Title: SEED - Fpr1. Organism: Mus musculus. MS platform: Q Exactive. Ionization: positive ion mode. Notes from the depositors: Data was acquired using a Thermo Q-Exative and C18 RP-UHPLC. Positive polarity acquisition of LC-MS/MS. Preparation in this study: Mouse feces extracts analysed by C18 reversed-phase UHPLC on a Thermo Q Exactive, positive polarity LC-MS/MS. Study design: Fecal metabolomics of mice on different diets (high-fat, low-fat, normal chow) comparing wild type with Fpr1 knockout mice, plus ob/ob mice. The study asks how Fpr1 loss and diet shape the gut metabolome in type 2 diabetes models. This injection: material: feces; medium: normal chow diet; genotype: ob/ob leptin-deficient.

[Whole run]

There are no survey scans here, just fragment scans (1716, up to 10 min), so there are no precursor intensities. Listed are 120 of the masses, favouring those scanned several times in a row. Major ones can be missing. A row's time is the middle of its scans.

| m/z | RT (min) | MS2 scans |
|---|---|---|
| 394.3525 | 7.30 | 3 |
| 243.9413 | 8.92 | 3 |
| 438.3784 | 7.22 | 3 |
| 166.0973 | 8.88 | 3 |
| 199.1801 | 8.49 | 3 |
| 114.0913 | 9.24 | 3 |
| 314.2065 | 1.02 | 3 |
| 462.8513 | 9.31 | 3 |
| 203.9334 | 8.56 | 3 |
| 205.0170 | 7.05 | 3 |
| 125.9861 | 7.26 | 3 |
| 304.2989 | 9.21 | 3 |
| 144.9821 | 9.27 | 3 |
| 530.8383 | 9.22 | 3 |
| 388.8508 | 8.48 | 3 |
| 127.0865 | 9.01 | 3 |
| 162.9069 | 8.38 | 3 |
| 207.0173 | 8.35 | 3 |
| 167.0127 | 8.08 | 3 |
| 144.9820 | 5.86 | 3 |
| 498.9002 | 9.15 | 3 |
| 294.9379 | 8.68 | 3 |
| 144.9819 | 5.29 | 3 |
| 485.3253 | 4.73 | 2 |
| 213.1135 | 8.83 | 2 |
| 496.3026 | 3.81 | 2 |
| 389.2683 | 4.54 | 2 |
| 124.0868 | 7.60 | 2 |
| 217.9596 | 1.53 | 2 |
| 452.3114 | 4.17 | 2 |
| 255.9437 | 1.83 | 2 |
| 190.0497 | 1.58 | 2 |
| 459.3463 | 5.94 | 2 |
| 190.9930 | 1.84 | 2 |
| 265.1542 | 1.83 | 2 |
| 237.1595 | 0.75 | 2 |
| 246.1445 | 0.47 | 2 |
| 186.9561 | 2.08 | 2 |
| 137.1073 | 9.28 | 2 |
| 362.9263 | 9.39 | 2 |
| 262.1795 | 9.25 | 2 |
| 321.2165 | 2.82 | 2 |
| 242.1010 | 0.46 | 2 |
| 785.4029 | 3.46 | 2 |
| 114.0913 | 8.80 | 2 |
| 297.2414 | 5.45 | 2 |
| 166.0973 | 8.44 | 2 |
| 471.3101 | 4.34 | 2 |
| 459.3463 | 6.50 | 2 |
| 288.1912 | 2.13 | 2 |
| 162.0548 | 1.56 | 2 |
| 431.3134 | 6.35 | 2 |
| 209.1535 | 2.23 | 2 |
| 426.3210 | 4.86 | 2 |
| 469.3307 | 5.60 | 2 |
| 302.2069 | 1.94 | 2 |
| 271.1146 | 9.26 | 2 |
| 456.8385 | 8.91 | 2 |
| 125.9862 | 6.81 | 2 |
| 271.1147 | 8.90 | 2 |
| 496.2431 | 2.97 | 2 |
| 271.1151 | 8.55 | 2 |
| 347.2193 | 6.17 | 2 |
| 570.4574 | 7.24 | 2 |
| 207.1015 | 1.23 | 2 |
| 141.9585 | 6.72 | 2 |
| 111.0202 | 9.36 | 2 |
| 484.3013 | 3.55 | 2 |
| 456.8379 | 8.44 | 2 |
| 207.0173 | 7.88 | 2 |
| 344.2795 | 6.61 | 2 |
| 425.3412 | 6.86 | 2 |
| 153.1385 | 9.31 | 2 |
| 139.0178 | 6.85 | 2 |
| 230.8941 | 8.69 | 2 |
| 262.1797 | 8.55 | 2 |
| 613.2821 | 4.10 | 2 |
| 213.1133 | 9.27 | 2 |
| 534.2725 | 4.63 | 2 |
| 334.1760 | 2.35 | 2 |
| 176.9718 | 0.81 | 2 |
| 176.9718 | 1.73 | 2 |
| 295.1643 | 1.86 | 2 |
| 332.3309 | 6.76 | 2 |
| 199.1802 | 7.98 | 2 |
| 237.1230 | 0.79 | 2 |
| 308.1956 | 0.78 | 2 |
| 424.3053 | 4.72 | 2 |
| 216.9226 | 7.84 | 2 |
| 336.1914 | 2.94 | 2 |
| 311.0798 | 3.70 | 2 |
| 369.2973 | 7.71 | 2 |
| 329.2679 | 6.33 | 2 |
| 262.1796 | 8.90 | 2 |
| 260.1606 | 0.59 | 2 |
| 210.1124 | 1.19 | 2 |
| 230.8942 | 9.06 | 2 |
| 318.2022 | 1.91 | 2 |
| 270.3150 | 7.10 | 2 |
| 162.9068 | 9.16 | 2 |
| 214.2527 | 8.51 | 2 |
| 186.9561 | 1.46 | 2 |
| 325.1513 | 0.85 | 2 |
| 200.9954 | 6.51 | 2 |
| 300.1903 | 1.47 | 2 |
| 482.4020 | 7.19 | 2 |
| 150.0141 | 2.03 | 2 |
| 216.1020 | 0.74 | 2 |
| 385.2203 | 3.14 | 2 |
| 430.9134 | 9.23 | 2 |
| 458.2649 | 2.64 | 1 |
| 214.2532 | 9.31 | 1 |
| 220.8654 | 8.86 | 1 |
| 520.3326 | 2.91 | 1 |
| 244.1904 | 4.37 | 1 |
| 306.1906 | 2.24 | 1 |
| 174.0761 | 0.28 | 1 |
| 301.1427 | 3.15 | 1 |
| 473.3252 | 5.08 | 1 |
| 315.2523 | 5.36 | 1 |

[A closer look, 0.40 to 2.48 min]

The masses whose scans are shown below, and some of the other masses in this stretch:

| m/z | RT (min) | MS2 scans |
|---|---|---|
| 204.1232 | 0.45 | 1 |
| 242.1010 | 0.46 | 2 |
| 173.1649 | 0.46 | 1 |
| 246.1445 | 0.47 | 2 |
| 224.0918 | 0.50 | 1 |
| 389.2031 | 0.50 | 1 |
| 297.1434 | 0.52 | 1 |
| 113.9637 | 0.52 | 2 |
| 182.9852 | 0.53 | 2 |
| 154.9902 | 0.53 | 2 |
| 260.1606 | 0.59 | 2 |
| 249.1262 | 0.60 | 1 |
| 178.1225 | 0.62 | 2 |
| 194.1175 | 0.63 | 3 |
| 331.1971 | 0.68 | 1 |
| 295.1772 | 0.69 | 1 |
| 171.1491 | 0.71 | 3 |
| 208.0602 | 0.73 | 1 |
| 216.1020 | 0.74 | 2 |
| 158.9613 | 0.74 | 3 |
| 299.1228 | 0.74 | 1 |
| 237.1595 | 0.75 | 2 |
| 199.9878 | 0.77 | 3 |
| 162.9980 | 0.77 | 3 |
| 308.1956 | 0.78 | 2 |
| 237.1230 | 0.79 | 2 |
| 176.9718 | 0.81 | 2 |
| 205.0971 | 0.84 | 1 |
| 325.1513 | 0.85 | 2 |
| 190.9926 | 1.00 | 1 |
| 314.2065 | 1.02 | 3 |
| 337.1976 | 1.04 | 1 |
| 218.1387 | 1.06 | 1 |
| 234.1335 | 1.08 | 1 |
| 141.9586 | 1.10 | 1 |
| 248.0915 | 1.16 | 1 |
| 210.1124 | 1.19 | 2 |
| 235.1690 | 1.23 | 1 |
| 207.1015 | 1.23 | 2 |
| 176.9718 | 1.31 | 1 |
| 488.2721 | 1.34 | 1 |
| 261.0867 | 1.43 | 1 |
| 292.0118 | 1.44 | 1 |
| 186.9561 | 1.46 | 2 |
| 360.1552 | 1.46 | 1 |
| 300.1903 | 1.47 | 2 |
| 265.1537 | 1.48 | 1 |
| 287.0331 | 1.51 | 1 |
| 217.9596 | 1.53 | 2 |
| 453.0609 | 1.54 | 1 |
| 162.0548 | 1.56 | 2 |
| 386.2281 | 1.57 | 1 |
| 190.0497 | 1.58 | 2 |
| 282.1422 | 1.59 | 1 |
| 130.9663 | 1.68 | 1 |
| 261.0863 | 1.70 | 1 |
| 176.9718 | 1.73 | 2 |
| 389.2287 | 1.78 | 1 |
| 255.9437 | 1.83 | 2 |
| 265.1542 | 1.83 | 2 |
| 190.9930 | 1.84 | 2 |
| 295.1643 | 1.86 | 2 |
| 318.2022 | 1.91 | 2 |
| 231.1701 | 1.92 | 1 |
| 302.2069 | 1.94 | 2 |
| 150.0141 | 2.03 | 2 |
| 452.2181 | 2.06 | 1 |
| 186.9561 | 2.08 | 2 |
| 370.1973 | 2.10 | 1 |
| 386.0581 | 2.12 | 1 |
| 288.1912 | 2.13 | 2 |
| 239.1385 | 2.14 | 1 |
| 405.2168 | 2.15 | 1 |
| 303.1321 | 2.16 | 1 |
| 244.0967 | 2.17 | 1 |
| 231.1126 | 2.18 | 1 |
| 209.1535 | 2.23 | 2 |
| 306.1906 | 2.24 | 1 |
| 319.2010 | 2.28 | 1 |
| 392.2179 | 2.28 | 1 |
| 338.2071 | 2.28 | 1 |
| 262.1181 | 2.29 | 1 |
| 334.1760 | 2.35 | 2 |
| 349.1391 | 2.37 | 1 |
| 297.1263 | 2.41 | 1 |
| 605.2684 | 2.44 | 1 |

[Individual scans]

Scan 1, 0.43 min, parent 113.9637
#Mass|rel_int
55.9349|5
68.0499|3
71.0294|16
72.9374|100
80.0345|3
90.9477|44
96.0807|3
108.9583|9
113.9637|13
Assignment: Likely iron adduct ion: FeC2H4NO+.

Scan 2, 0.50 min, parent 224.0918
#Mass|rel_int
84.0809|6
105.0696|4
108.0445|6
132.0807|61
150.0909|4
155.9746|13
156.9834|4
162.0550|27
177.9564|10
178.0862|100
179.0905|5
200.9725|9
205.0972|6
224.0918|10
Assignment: Likely formula C11H13NO4 ([M+H]+, ion C11H14NO4+).
Annotated peaks: 84.0809: C5H10N+; 108.0445: C6H6NO+; 132.0807: C9H10N+ (loss of C2H4O4); 150.0909: C9H12NO+ (loss of C2H2O3); 162.0550: C9H8NO2+ (loss of C2H6O2); 178.0862: C10H12NO2+ (loss of CH2O2); 224.0918: C11H14NO4+ (precursor)

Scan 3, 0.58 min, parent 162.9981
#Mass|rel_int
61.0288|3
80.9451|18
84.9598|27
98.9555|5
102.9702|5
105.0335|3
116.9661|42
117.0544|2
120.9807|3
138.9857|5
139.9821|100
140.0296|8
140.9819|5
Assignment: Likely inorganic or metal-containing ion. A better scan would help confirm this.

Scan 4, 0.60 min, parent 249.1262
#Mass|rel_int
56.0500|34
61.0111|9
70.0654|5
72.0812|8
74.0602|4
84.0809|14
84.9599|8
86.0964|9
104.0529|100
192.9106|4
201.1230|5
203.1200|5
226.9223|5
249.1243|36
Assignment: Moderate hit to met-val, CSCCC(N)C(=O)NC(C(=O)O)C(C)C; C10H20N2O3S as [M+H]+. The formula is firmer than the structure.
Annotated peaks: 56.0500: C3H6N+; 61.0111: C2H5S+; 70.0654: C4H8N+; 72.0812: C4H10N+; 74.0602: C3H8NO+; 84.0809: C5H10N+; 86.0964: C5H12N+; 104.0529: C4H10NS+; 201.1230: C9H17N2O3+ (loss of CH4S); 249.1243: C10H21N2O3S+ (precursor)

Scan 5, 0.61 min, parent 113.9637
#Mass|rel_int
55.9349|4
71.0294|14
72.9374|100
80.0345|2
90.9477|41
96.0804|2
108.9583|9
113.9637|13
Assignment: Likely iron adduct ion: FeC2H4NO+.

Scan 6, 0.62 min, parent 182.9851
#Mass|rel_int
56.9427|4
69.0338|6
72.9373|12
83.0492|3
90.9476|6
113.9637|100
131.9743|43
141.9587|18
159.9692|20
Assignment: Likely inorganic or metal-containing ion.

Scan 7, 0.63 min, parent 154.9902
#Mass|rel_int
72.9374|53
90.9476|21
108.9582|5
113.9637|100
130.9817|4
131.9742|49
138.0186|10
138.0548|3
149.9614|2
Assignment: Likely inorganic or metal-containing ion.

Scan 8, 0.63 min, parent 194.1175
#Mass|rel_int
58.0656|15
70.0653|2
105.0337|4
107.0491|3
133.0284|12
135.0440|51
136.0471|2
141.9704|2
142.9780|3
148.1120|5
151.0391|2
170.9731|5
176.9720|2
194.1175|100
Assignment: [M]+ of C11H16NO2; best candidate, uncertain: (4-carboxyphenyl)methyl-trimethylazanium, C[N+](C)(C)Cc1ccc(C(=O)O)cc1.
Annotated peaks: 58.0656: C3H8N+; 105.0337: C7H5O+ (loss of C4H11NO); 107.0491: C7H7O+ (loss of C4H9NO); 135.0440: C8H7O2+ (loss of C3H9N); 148.1120: C10H14N+ (loss of CH2O2); 194.1175: C11H16NO2+ (precursor)
Ranked candidates for C11H16NO2 [M]+: 53% (4-carboxyphenyl)methyl-trimethylazanium, C[N+](C)(C)Cc1ccc(C(=O)O)cc1; 6% (3-carboxyphenyl)methyl-trimethylazanium, C[N+](C)(C)Cc1cccc(C(=O)O)c1; 41% not listed

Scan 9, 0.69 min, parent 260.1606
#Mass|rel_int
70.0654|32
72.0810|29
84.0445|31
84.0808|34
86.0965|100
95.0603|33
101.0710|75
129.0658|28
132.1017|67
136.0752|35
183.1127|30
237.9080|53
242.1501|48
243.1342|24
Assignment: Likely formula C11H21N3O4 ([M+H]+, ion C11H22N3O4+). A better scan would help confirm this.
Annotated peaks: 70.0654: C4H8N+; 72.0810: C4H10N+; 84.0445: C4H6NO+; 84.0808: C5H10N+; 86.0965: C5H12N+; 95.0603: C5H7N2+; 101.0710: C4H9N2O+; 129.0658: C5H9N2O2+; 132.1017: C6H14NO2+; 136.0752: C8H10NO+; 183.1127: C9H15N2O2+ (loss of C2H7NO2); 242.1501: C11H20N3O3+ (loss of H2O); 243.1342: C11H19N2O4+ (loss of NH3)
Ranked candidates for C11H21N3O4 [M+H]+: 7% Ala-Gly-Leu, CC(C)CC(NC(=O)CNC(=O)C(C)N)C(=O)O; 4% Ala-Gly-Ile, CCC(C)C(NC(=O)CNC(=O)C(C)N)C(=O)O; 89% not listed

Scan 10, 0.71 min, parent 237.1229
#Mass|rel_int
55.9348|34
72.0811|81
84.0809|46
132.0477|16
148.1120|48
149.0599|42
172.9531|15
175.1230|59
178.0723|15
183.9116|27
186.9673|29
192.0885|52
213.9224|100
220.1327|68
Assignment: Tentative composition C12H17N2O3+.
Annotated peaks: 72.0811: C4H10N+; 84.0809: C5H10N+; 148.1120: C10H14N+ (loss of C2H3NO3); 149.0599: C9H9O2+ (loss of C3H8N2O); 175.1230: C11H15N2+ (loss of CH2O3); 192.0885: C10H12N2O2+•
Ranked candidates for C12H13NO3 [M+NH4]+: 10% Aniracetam, COc1ccc(C(=O)N2CCCC2=O)cc1; 90% not listed

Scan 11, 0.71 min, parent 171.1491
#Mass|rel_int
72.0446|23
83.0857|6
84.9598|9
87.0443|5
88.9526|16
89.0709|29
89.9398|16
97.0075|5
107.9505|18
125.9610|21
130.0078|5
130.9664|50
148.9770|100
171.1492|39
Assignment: Tentative composition C9H19N2O+. Much of the strong signal is not assigned to this ion.

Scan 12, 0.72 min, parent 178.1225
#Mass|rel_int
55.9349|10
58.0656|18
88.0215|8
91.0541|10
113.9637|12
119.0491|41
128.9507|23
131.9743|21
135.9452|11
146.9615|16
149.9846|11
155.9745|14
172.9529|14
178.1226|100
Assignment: Likely formula C11H16NO ([M]+, ion C11H16NO+).

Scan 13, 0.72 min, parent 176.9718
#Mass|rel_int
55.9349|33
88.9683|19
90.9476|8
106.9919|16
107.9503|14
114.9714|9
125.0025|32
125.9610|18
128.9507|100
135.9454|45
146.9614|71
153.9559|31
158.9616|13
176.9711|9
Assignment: Likely inorganic or metal-containing ion.

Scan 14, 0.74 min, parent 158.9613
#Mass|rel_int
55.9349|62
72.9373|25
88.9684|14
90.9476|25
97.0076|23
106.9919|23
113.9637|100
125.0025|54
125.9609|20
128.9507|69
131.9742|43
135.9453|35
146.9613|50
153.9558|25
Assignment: Likely salt cluster ion.

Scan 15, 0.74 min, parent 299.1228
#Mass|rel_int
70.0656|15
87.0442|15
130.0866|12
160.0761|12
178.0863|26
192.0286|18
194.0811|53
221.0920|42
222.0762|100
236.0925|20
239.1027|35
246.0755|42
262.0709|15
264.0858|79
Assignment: The ion is C13H19N2O6+.
Annotated peaks: 70.0656: C4H8N+; 87.0442: C4H7O2+; 130.0866: C6H12NO2+; 160.0761: C10H10NO+; 178.0863: C10H12NO2+; 194.0811: C10H12NO3+; 221.0920: C11H13N2O3+ (loss of C2H6O3); 222.0762: C11H12NO4+ (loss of C2H7NO2); 236.0925: C12H14NO4+ (loss of CH5NO2); 239.1027: C11H15N2O4+ (loss of C2H4O2); 246.0755: C13H12NO4+ (loss of 2 H2O + NH3); 264.0858: C13H14NO5+ (loss of H2O + NH3)

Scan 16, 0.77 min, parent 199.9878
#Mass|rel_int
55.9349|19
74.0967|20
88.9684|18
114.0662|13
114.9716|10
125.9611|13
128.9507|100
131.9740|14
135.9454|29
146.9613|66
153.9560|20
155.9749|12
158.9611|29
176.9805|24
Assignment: Likely inorganic or metal-containing ion.

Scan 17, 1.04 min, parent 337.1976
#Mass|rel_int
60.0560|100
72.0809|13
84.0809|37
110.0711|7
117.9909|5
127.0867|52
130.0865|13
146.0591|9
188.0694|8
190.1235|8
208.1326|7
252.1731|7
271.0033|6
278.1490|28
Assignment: Small ions: 130.0865 C6H12NO2+, 127.0867 C6H11N2O+, 110.0711 C5H8N3+, 84.0809 C5H10N+, 72.0809 C4H10N+. Candidate ion formulas, none certain: C15H25N6O3+ 0.12. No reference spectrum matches.

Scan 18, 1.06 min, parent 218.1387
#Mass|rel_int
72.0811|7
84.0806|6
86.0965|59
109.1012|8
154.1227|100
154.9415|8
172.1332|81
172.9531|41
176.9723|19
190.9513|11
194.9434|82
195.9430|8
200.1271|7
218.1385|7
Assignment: The ion is C10H20NO4+. Class: Carboxylic acids and derivatives.
Annotated peaks: 72.0811: C4H10N+; 84.0806: C5H10N+; 86.0965: C5H12N+; 109.1012: C8H13+; 154.1227: C9H16NO+ (loss of CH2O2 + H2O); 172.1332: C9H18NO2+ (loss of CH2O2); 218.1385: C10H20NO4+ (precursor)

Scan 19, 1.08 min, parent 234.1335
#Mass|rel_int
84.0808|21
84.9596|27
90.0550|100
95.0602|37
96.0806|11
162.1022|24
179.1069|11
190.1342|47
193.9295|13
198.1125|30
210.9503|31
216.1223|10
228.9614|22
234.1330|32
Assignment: The ion is C10H20NO5+. A better scan would help confirm this. Much of the strong signal is not assigned to this ion.

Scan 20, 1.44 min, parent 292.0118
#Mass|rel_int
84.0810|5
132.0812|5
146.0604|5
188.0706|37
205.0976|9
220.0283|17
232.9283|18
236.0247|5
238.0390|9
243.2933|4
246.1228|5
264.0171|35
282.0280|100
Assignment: Precursor loses CO to 264.0171. No formula scored well. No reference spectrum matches.

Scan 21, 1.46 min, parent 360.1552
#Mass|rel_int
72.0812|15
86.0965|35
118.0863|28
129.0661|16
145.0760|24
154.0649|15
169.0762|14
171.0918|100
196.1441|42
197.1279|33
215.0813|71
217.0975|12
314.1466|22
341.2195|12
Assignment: Likely formula C18H21N3O5 ([M+H]+, ion C18H22N3O5+).
Annotated peaks: 72.0812: C4H10N+; 86.0965: C5H12N+; 118.0863: C5H12NO2+; 129.0661: C5H9N2O2+; 145.0760: C9H9N2+; 154.0649: C11H8N+; 169.0762: C11H9N2+; 171.0918: C11H11N2+; 196.1441: C10H18N3O+; 197.1279: C10H17N2O2+; 215.0813: C12H11N2O2+; 217.0975: C12H13N2O2+
Ranked candidates for C18H21N3O5 [M+H]+: 10% CC(C)C(NC(=O)C1Cc2c([nH]c3ccccc23)C(C(=O)O)N1)C(=O)O (in silico); 90% not listed

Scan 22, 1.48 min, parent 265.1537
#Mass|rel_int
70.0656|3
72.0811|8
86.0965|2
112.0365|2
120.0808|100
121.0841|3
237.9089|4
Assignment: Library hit: Phenylalanylvaline; C14H20N2O3; [M+H]+; CC(C)C(NC(=O)C(N)Cc1ccccc1)C(=O)O. A positional isomer or stereoisomer could give the same spectrum.
Annotated peaks: 70.0656: C4H8N+; 72.0811: C4H10N+ valine immonium; 86.0965: C5H12N+; 120.0808: C8H10N+ phenylalanine immonium

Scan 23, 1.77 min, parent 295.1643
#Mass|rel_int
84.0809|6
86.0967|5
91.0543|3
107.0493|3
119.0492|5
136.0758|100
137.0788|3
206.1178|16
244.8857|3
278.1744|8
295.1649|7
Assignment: H-Tyr-Ile-OH, CCC(C)C(NC(=O)C(N)Cc1ccc(O)cc1)C(=O)O or a close isomer (C15H22N2O4, [M+H]+). Class: Carboxylic acids and derivatives.
Annotated peaks: 84.0809: C5H10N+; 86.0967: C5H12N+; 119.0492: C8H7O+; 136.0758: C8H10NO+; 206.1178: C12H16NO2+ (loss of C3H7NO2); 295.1649: C15H23N2O4+ (precursor)
Ranked candidates for C15H22N2O4 [M+H]+: 16% H-Tyr-Ile-OH, CCC(C)C(NC(=O)C(N)Cc1ccc(O)cc1)C(=O)O; 9% H-Tyr-Leu-OH, CC(C)CC(NC(=O)C(N)Cc1ccc(O)cc1)C(=O)O; 75% not listed

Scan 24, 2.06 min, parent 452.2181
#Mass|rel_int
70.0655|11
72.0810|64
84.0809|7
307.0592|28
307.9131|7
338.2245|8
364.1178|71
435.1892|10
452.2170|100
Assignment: Level 4: C25H30N3O5+.
Annotated peaks: 70.0655: C4H8N+; 72.0810: C4H10N+; 84.0809: C5H10N+; 307.0592: C18H11O5+; 338.2245: C23H30O2+•; 364.1178: C21H18NO5+ (loss of C4H12N2); 452.2170: C25H30N3O5+ (precursor)

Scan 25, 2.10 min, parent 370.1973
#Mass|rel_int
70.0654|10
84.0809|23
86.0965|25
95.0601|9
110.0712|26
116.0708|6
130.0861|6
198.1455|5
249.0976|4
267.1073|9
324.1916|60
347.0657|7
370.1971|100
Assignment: Likely formula C17H27N3O6 ([M+H]+, ion C17H28N3O6+).
Annotated peaks: 70.0654: C4H8N+; 84.0809: C5H10N+; 86.0965: C5H12N+; 95.0601: C5H7N2+; 110.0712: C5H8N3+; 116.0708: C5H10NO2+; 130.0861: C6H12NO2+; 324.1916: C16H26N3O4+ (loss of CH2O2); 370.1971: C17H28N3O6+ (precursor)
Ranked candidates for C17H27N3O6 [M+H]+: 9% O=C(O)CCCCCCCCC(O)C(=O)NC(Cc1cnc[nH]1)C(=O)O (in silico); 5% O=C(O)CCCCCCCC(O)CC(=O)NC(Cc1cnc[nH]1)C(=O)O (in silico); 86% not listed

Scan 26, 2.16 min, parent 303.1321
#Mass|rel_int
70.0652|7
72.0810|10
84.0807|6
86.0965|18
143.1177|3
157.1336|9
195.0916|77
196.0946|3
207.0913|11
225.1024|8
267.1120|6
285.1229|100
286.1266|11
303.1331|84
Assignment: [M+H]+ of C16H18N2O4; best candidate, uncertain: Aspergillspin B, OCC(O)C(O)CC(O)c1nccc2c1[nH]c1ccccc12.
Annotated peaks: 70.0652: C4H8N+; 72.0810: C4H10N+; 84.0807: C5H10N+; 86.0965: C5H12N+; 195.0916: C13H11N2+; 207.0913: C14H11N2+; 225.1024: C14H13N2O+ (loss of C2H6O3); 267.1120: C16H15N2O2+ (loss of 2 H2O); 285.1229: C16H17N2O3+ (loss of H2O); 303.1331: C16H19N2O4+ (precursor)
Ranked candidates for C16H18N2O4 [M+H]+: 66% Aspergillspin B, OCC(O)C(O)CC(O)c1nccc2c1[nH]c1ccccc12; 34% not listed

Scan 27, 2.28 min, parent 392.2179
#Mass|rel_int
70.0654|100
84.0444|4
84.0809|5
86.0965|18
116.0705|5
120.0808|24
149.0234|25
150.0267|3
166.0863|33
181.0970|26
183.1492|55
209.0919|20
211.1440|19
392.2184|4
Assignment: Likely formula C20H29N3O5 ([M+H]+, ion C20H30N3O5+).
Annotated peaks: 70.0654: C4H8N+; 84.0809: C5H10N+; 86.0965: C5H12N+; 116.0705: C5H10NO2+; 120.0808: C8H10N+; 149.0234: C8H5O3+; 166.0863: C9H12NO2+; 181.0970: C9H13N2O2+; 183.1492: C10H19N2O+; 209.0919: C10H13N2O3+; 211.1440: C11H19N2O2+; 392.2184: C20H30N3O5+ (precursor)
Ranked candidates for C20H29N3O5 [M+H]+: 7% Pro-Ile-Tyr, CCC(C)C(NC(=O)C1CCCN1)C(=O)NC(Cc1ccc(O)cc1)C(=O)O; 7% Pro-Leu-Tyr, CC(C)CC(NC(=O)C1CCCN1)C(=O)NC(Cc1ccc(O)cc1)C(=O)O; 86% not listed

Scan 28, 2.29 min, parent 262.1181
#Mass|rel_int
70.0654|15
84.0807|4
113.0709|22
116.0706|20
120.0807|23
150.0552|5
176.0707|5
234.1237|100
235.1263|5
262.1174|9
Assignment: Tentative composition C13H16N3O3+.
Annotated peaks: 70.0654: C4H8N+; 113.0709: C5H9N2O+; 116.0706: C5H10NO2+; 120.0807: C8H10N+; 150.0552: C8H8NO2+; 176.0707: C10H10NO2+ (loss of C3H6N2O); 234.1237: C12H16N3O2+ (loss of CO); 262.1174: C13H16N3O3+ (precursor)

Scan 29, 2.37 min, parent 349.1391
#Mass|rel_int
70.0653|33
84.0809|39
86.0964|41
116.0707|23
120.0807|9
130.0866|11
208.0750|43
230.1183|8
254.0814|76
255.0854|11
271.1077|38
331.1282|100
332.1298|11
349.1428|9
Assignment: Ion C17H21N2O6+; neutral C17H20N2O6, RDBE 9; structure open.
Annotated peaks: 70.0653: C4H8N+; 84.0809: C5H10N+; 86.0964: C5H12N+; 116.0707: C5H10NO2+; 120.0807: C8H10N+; 130.0866: C6H12NO2+; 208.0750: C14H10NO+; 230.1183: C14H16NO2+; 254.0814: C15H12NO3+; 271.1077: C15H15N2O3+ (loss of C2H6O3); 331.1282: C17H19N2O5+ (loss of H2O); 349.1428: C17H21N2O6+ (precursor)

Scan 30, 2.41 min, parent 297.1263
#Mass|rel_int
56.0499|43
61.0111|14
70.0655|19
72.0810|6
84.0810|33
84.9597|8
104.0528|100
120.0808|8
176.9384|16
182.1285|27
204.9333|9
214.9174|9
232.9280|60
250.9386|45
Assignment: H-Met-Phe-OH, CSCCC(N)C(=O)NC(Cc1ccccc1)C(=O)O or a close isomer (C14H20N2O3S, [M+H]+). Class: Carboxylic acids and derivatives.
Annotated peaks: 56.0499: C3H6N+; 61.0111: C2H5S+; 70.0655: C4H8N+; 72.0810: C4H10N+; 84.0810: C5H10N+; 104.0528: C4H10NS+; 120.0808: C8H10N+

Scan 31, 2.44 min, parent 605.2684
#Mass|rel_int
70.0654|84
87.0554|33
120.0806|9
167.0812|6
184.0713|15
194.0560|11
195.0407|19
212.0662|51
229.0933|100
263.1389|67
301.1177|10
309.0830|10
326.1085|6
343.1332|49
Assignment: Likely formula C26H36N8O9 ([M+H]+, ion C26H37N8O9+).
Annotated peaks: 70.0654: C4H8N+; 87.0554: C3H7N2O+; 120.0806: C8H10N+; 167.0812: C8H11N2O2+; 184.0713: C7H10N3O3+; 194.0560: C8H8N3O3+; 212.0662: C8H10N3O4+; 229.0933: C8H13N4O4+; 263.1389: C14H19N2O3+; 301.1177: C16H17N2O4+
Ranked candidates for C26H36N8O9 [M+H]+: 22% NC(=O)CC(N)C(=O)NC(CC(N)=O)C(=O)NC(CC(N)=O)C(=O)N1CCCC1C(=O)NC(Cc1ccccc1)C(=O)O (in silico); 78% not listed

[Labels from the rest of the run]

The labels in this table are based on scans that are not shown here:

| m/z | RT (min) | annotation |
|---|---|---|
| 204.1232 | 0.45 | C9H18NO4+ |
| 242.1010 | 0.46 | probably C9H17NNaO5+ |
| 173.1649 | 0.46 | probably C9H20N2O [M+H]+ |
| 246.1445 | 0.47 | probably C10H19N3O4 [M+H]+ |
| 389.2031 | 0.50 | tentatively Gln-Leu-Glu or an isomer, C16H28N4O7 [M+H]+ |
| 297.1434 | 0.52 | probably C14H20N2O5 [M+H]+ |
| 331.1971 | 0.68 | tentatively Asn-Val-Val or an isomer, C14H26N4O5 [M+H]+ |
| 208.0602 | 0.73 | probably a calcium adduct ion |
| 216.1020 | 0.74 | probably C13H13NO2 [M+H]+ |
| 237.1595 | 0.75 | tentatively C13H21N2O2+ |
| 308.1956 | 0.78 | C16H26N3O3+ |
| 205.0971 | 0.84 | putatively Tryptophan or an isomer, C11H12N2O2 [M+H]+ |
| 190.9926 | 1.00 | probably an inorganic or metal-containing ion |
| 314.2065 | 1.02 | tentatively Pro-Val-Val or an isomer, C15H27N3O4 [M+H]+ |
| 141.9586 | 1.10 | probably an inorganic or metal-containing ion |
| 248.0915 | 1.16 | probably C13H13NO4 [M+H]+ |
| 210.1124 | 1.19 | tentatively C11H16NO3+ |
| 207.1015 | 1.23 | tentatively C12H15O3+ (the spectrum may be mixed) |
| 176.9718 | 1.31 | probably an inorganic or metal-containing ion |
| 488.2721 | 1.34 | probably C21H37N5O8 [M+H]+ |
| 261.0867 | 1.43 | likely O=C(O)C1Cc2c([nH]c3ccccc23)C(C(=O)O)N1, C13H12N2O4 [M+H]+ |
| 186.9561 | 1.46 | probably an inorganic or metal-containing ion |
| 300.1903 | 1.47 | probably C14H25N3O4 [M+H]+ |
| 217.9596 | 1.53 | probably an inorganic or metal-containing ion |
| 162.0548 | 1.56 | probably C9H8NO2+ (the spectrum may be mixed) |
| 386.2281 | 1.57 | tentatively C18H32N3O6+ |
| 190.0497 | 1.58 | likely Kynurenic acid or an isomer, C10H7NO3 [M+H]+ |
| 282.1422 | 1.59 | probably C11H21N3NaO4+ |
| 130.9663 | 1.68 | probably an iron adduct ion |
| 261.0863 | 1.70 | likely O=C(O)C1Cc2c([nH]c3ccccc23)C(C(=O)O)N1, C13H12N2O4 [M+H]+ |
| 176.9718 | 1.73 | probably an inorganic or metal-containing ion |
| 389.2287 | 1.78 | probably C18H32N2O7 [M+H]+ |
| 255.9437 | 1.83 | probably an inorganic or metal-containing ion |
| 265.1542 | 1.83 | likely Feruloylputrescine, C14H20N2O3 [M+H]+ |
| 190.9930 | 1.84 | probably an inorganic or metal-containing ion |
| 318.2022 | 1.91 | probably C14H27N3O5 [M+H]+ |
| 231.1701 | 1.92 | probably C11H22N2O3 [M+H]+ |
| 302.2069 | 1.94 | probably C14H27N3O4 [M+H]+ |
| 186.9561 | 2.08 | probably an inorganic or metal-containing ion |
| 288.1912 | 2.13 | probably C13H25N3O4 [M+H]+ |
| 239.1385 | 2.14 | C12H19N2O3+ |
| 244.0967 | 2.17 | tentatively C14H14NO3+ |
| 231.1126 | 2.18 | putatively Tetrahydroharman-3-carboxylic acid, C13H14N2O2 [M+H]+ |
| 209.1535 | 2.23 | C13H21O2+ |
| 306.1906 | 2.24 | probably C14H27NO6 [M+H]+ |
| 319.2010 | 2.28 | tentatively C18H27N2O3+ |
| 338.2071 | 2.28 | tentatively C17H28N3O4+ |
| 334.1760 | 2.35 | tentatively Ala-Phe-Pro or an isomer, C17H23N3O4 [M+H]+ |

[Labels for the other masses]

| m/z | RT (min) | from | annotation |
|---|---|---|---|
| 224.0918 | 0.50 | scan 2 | probably C11H13NO4 [M+H]+ |
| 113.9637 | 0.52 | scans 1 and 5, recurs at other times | probably an iron adduct ion (perhaps background, or a peak's tail) |
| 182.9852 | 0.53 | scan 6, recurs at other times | probably an inorganic or metal-containing ion (perhaps background, or a peak's tail) |
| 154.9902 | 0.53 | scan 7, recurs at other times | probably an inorganic or metal-containing ion (perhaps background, or a peak's tail) |
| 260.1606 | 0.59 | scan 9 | probably C11H21N3O4 [M+H]+ |
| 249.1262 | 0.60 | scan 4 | tentatively met-val or an isomer, C10H20N2O3S [M+H]+ |
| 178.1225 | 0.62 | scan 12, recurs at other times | probably C11H16NO [M]+ (perhaps background, or a peak's tail) |
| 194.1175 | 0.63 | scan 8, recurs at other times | tentatively (4-carboxyphenyl)methyl-trimethylazanium, C11H16NO2 [M]+, usually a lab contaminant (perhaps background, or a peak's tail) |
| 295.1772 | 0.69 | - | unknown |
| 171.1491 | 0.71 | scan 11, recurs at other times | tentatively C9H19N2O+ (the spectrum may be mixed) (perhaps background, or a peak's tail) |
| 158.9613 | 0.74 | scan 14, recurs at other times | probably a salt cluster ion (perhaps background, or a peak's tail) |
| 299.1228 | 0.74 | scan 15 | C13H19N2O6+ |
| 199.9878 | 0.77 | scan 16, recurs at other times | probably an inorganic or metal-containing ion (perhaps background, or a peak's tail) |
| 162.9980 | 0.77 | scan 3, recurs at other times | probably an inorganic or metal-containing ion (perhaps background, or a peak's tail) |
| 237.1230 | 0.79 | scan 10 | tentatively C12H17N2O3+ |
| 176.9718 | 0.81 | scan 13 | probably an inorganic or metal-containing ion |
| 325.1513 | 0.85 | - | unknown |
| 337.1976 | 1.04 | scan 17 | unknown |
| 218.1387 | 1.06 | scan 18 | C10H20NO4+ |
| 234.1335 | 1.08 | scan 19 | probably C10H20NO5+ (the spectrum may be mixed) |
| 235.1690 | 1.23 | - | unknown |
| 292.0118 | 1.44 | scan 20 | unknown |
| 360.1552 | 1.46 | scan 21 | probably C18H21N3O5 [M+H]+ |
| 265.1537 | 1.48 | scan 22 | putatively Phenylalanylvaline, C14H20N2O3 [M+H]+ |
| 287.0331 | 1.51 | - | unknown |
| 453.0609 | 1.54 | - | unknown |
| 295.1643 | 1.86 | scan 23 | H-Tyr-Ile-OH or an isomer, C15H22N2O4 [M+H]+ |
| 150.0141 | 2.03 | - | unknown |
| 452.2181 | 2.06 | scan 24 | C25H30N3O5+ |
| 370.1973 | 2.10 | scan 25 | probably C17H27N3O6 [M+H]+ |
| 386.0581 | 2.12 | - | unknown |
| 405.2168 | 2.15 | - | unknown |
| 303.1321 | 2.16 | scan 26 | tentatively Aspergillspin B, C16H18N2O4 [M+H]+ |
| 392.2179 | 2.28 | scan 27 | probably C20H29N3O5 [M+H]+ |
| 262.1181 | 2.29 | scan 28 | tentatively C13H16N3O3+ |
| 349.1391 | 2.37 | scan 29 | C17H21N2O6+ |
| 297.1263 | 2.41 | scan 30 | H-Met-Phe-OH or an isomer, C14H20N2O3S [M+H]+ |
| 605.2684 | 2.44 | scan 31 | probably C26H36N8O9 [M+H]+ |